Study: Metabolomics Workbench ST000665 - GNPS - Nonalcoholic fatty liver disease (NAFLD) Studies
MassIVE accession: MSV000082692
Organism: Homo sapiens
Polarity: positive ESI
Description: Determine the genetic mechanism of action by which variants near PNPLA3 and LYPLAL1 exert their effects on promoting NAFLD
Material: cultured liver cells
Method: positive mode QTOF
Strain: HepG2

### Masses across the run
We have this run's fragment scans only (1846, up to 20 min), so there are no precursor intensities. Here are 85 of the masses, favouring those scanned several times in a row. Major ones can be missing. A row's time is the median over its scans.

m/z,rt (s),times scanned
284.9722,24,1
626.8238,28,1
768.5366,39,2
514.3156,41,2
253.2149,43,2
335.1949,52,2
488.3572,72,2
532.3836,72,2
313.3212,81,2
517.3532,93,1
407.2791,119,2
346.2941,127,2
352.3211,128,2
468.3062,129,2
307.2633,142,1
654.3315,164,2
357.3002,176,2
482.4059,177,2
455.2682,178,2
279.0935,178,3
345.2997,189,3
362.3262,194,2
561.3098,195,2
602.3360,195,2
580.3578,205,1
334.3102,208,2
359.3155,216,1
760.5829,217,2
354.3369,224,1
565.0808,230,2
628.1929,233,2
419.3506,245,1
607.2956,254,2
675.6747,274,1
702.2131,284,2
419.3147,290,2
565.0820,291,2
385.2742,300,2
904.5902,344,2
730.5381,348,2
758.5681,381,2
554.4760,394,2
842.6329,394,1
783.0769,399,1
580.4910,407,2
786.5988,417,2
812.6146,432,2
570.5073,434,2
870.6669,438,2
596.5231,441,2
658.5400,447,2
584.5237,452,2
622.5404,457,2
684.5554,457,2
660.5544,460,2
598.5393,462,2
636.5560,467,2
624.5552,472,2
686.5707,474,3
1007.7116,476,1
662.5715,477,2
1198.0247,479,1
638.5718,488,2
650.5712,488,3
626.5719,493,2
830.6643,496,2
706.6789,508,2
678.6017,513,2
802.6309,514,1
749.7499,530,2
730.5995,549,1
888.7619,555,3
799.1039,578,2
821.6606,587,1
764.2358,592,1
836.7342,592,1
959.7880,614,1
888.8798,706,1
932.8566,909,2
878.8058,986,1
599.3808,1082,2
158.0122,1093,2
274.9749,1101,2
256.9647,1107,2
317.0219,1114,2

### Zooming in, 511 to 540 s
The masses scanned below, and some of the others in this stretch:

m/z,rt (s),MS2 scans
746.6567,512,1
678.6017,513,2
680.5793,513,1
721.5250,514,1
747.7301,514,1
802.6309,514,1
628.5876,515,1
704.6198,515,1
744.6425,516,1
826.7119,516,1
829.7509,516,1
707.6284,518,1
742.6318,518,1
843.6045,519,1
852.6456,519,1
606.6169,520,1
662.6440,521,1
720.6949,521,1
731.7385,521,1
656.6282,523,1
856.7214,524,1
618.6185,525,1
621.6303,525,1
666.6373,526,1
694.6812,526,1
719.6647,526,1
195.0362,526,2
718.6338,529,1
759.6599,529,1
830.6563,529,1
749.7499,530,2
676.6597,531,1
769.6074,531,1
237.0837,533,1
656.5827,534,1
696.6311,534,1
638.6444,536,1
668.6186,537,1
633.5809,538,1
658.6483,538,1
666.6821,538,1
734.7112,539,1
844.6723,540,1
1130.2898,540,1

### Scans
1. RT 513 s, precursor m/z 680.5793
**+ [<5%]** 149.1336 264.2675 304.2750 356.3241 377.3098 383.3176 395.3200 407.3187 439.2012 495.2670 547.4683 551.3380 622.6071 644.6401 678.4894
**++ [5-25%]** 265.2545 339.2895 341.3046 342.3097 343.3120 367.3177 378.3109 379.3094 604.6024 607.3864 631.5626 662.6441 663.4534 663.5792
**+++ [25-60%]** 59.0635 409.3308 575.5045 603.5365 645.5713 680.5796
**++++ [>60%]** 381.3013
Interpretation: Composition C41H78NO6+; not identified further. Likely class: Glycerolipids.
Assigned peaks: 680.5796: C41H78NO6+ precursor; 663.5792: C41H77NO5+•; 645.5713: C41H75NO4+•; 603.5365: C39H71O4+ loss of C2H7NO2; 575.5045: C37H67O4+ loss of C4H11NO2; 409.3308: C25H45O4+; 381.3013: C23H41O4+; 341.3046: C21H41O3+; 339.2895: C21H39O3+; 265.2545: C18H33O+

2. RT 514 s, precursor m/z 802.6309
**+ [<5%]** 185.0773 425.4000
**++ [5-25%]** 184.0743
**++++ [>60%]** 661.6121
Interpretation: Composition C45H89NO8P+; not identified further. Likely class: Glycerophospholipids.
Assigned peaks: 661.6121: C43H81O4+ loss of C2H8NO4P; 184.0743: C5H15NO4P+

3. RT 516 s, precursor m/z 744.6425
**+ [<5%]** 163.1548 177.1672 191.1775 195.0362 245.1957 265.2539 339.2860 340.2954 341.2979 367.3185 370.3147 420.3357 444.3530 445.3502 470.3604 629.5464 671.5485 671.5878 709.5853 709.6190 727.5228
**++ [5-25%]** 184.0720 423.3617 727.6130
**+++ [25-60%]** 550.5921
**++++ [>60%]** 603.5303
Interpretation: Tentative composition C47H84NO5+. What was isolated is the M+2 isotope of that ion.

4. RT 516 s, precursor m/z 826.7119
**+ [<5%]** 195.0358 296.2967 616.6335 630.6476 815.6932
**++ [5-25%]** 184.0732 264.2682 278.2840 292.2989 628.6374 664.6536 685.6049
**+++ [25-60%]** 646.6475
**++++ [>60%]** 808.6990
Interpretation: C49H96NO8+; most likely C49H95NO8 as [M+H]+. No structure assigned.
Assigned peaks: 808.6990: C49H94NO7+ loss of H2O; 646.6475: C43H84NO2+ loss of C6H12O6; 628.6374: C43H82NO+ loss of C6H14O7; 292.2989: C20H38N+; 278.2840: C19H36N+; 264.2682: C18H34N+

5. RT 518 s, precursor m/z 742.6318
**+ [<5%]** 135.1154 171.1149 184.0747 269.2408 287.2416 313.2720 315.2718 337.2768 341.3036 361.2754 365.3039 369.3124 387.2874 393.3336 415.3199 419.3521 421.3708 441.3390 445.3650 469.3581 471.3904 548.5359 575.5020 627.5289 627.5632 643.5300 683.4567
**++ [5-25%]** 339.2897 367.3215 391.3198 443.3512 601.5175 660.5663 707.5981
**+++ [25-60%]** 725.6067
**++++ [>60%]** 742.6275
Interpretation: DG 44:6, C47H80O5, [M+NH4]+; diacylglycerol by its class-specific fragments. Sum composition; the individual chains are not resolved.
Assigned peaks: 742.6275: C47H84NO5+ precursor; 725.6067: C47H81O5+ loss of NH3; 707.5981: C47H79O4+ loss of H2O + NH3; 660.5663: C42H76O5+•; 601.5175: C39H69O4+ loss of C8H15NO; 443.3512: C29H47O3+; 419.3521: C27H47O3+; 415.3199: C27H43O3+; 391.3198: C25H43O3+; 367.3215: C23H43O3+; 365.3039: C23H41O3+; 341.3036: C21H41O3+; 339.2897: C21H39O3+

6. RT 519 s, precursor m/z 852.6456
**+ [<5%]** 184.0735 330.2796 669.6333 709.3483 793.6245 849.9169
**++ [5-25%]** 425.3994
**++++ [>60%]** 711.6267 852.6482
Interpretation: [M+H]+ of PE 44:4, C49H90NO8P (rule-based lipid annotation).
Assigned peaks: 852.6482: C49H91NO8P+ precursor; 711.6267: C47H83O4+ loss of C2H8NO4P; 425.3994: C27H53O3+

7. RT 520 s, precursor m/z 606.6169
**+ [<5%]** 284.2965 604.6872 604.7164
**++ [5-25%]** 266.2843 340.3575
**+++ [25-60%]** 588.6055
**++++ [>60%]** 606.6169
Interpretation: Composition C40H80NO2+; not identified further. Likely class: Sphingolipids.
Assigned peaks: 606.6169: C40H80NO2+ precursor; 588.6055: C40H78NO+ loss of H2O; 340.3575: C22H46NO+; 284.2965: C18H38NO+; 266.2843: C18H36N+

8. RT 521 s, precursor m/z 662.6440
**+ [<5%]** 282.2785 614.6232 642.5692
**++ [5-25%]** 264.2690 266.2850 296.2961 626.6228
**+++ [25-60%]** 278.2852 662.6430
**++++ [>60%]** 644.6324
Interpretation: Composition C43H84NO3+; not identified further.
Assigned peaks: 662.6430: C43H84NO3+ precursor; 644.6324: C43H82NO2+ loss of H2O; 626.6228: C43H80NO+ loss of 2 H2O; 614.6232: C42H80NO+ loss of CH4O2; 296.2961: C19H38NO+; 278.2852: C19H36N+; 266.2850: C18H36N+; 264.2690: C18H34N+

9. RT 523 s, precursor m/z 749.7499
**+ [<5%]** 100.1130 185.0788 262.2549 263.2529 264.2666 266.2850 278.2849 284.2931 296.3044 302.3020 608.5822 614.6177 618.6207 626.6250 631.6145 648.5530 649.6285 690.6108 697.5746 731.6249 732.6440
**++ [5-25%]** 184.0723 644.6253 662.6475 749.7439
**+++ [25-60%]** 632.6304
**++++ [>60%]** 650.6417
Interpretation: Candidate ion formulas, none certain: C48H97N2O3+ 0.16; C53H97O+ 0.15. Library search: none.

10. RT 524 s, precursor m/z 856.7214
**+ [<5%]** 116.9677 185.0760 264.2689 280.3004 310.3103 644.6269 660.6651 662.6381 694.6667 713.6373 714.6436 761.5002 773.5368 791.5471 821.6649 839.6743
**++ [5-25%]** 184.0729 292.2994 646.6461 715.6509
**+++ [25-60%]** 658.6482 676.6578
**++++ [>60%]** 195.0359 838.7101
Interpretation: Lipid HexCer 44:1;O3 (C50H97NO9, [M+H]+); chains and positions are not fixed.
Assigned peaks: 838.7101: C50H96NO8+ loss of H2O; 676.6578: C44H86NO3+ loss of C6H12O6; 660.6651: C44H86NO2+ loss of C6H12O7; 658.6482: C44H84NO2+ loss of C6H14O7; 292.2994: C20H38N+

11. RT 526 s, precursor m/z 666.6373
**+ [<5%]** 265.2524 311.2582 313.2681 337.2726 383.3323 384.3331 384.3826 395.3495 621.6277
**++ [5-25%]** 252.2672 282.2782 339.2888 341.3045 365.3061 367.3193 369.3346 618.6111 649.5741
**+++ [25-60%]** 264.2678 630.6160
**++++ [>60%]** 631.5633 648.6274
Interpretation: Lipid Cer 42:1;O3 (C42H83NO4, [M+H]+); chains and positions are not fixed.
Assigned peaks: 648.6274: C42H82NO3+ loss of H2O; 630.6160: C42H80NO2+ loss of 2 H2O; 369.3346: C23H45O3+; 367.3193: C23H43O3+; 365.3061: C23H41O3+; 341.3045: C21H41O3+; 339.2888: C21H39O3+; 282.2782: C18H36NO+; 264.2678: C18H34N+

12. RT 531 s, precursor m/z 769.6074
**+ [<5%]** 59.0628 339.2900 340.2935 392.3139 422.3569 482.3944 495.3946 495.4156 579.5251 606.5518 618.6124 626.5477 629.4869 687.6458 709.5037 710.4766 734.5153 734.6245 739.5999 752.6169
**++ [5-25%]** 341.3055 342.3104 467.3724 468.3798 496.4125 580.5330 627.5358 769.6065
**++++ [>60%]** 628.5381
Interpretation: Tentative composition C47H81N2O6+. Another ion of the same compound would help confirm this.
Assigned peaks: 769.6065: C47H81N2O6+ precursor; 580.5330: C36H70NO4+ loss of C11H11NO2; 467.3724: C28H51O5+; 341.3055: C21H41O3+

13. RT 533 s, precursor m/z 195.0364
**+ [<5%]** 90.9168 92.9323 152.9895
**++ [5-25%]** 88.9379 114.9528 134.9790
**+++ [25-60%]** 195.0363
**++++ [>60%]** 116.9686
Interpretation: Likely inorganic or metal-containing ion.

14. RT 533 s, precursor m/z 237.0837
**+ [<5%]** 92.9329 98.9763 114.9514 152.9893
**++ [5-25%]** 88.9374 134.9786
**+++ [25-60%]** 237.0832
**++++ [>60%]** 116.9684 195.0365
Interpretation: Likely inorganic or metal-containing ion.

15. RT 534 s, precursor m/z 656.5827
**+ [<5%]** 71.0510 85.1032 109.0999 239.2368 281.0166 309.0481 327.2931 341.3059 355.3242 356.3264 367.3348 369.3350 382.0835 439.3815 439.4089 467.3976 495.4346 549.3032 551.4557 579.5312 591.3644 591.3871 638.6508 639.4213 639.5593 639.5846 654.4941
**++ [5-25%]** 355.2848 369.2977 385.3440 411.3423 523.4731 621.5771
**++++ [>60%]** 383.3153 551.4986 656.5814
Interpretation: Composition C39H78NO6+; not identified further. This scan alone may not settle the call.

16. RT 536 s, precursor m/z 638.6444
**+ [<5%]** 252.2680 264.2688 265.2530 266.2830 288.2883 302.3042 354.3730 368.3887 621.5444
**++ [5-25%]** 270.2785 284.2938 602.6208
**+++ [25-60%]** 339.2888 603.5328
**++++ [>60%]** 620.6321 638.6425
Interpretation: Composition C41H84NO3+; not identified further.
Assigned peaks: 638.6425: C41H84NO3+ precursor; 620.6321: C41H82NO2+ loss of H2O; 602.6208: C41H80NO+ loss of 2 H2O; 368.3887: C24H50NO+; 354.3730: C23H48NO+; 339.2888: C21H39O3+; 284.2938: C18H38NO+; 270.2785: C17H36NO+

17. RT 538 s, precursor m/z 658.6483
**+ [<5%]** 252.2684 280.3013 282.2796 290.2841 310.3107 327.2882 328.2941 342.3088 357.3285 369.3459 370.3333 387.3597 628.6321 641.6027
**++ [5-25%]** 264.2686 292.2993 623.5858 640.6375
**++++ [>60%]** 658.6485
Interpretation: Composition C44H84NO2+; not identified further. Likely class: Sphingolipids.
Assigned peaks: 658.6485: C44H84NO2+ precursor; 640.6375: C44H82NO+ loss of H2O; 310.3107: C20H40NO+; 292.2993: C20H38N+; 290.2841: C20H36N+; 282.2796: C18H36NO+; 280.3013: C19H38N+; 264.2686: C18H34N+; 252.2684: C17H34N+

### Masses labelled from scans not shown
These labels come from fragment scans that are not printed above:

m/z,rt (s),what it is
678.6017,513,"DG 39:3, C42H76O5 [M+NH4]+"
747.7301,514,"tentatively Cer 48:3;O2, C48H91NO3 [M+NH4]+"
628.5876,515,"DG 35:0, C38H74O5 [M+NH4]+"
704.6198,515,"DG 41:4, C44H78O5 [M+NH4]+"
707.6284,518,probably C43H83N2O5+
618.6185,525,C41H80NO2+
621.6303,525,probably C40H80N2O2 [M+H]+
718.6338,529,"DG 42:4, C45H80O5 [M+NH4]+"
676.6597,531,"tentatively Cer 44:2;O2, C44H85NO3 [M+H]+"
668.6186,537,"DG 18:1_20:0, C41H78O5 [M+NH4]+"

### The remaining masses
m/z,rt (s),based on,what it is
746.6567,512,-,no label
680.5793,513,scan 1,C41H78NO6+
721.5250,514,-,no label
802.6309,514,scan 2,C45H89NO8P+
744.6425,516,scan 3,perhaps an isotope peak of C47H84NO5+
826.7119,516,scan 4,probably C49H95NO8 [M+H]+
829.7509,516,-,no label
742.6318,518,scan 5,"DG 44:6, C47H80O5 [M+NH4]+"
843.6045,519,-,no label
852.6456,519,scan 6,"PE 44:4, C49H90NO8P [M+H]+"
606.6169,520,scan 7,C40H80NO2+
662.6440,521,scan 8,C43H84NO3+
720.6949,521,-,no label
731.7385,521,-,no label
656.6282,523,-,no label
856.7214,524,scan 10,"HexCer 44:1;O3, C50H97NO9 [M+H]+"
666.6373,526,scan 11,"Cer 42:1;O3, C42H83NO4 [M+H]+"
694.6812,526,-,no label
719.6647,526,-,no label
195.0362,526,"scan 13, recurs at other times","probably an inorganic or metal-containing ion (perhaps background, or a peak's tail)"
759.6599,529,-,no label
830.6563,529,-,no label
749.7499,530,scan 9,no label
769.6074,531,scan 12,tentatively C47H81N2O6+
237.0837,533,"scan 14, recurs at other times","probably an inorganic or metal-containing ion (perhaps background, or a peak's tail)"
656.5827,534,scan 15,probably C39H78NO6+
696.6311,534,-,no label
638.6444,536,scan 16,C41H84NO3+
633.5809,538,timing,probably [M+H-H2O]+ of the molecule that gives 668.6186 (DG 18:1_20:0)
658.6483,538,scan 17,C44H84NO2+
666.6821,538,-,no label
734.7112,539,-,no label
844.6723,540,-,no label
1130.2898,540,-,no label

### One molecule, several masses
- At 537 s, 2 masses probably come from one molecule, DG 18:1_20:0 (C41H78O5): 668.6186 [M+NH4]+ and 633.5809 [M+H-H2O]+.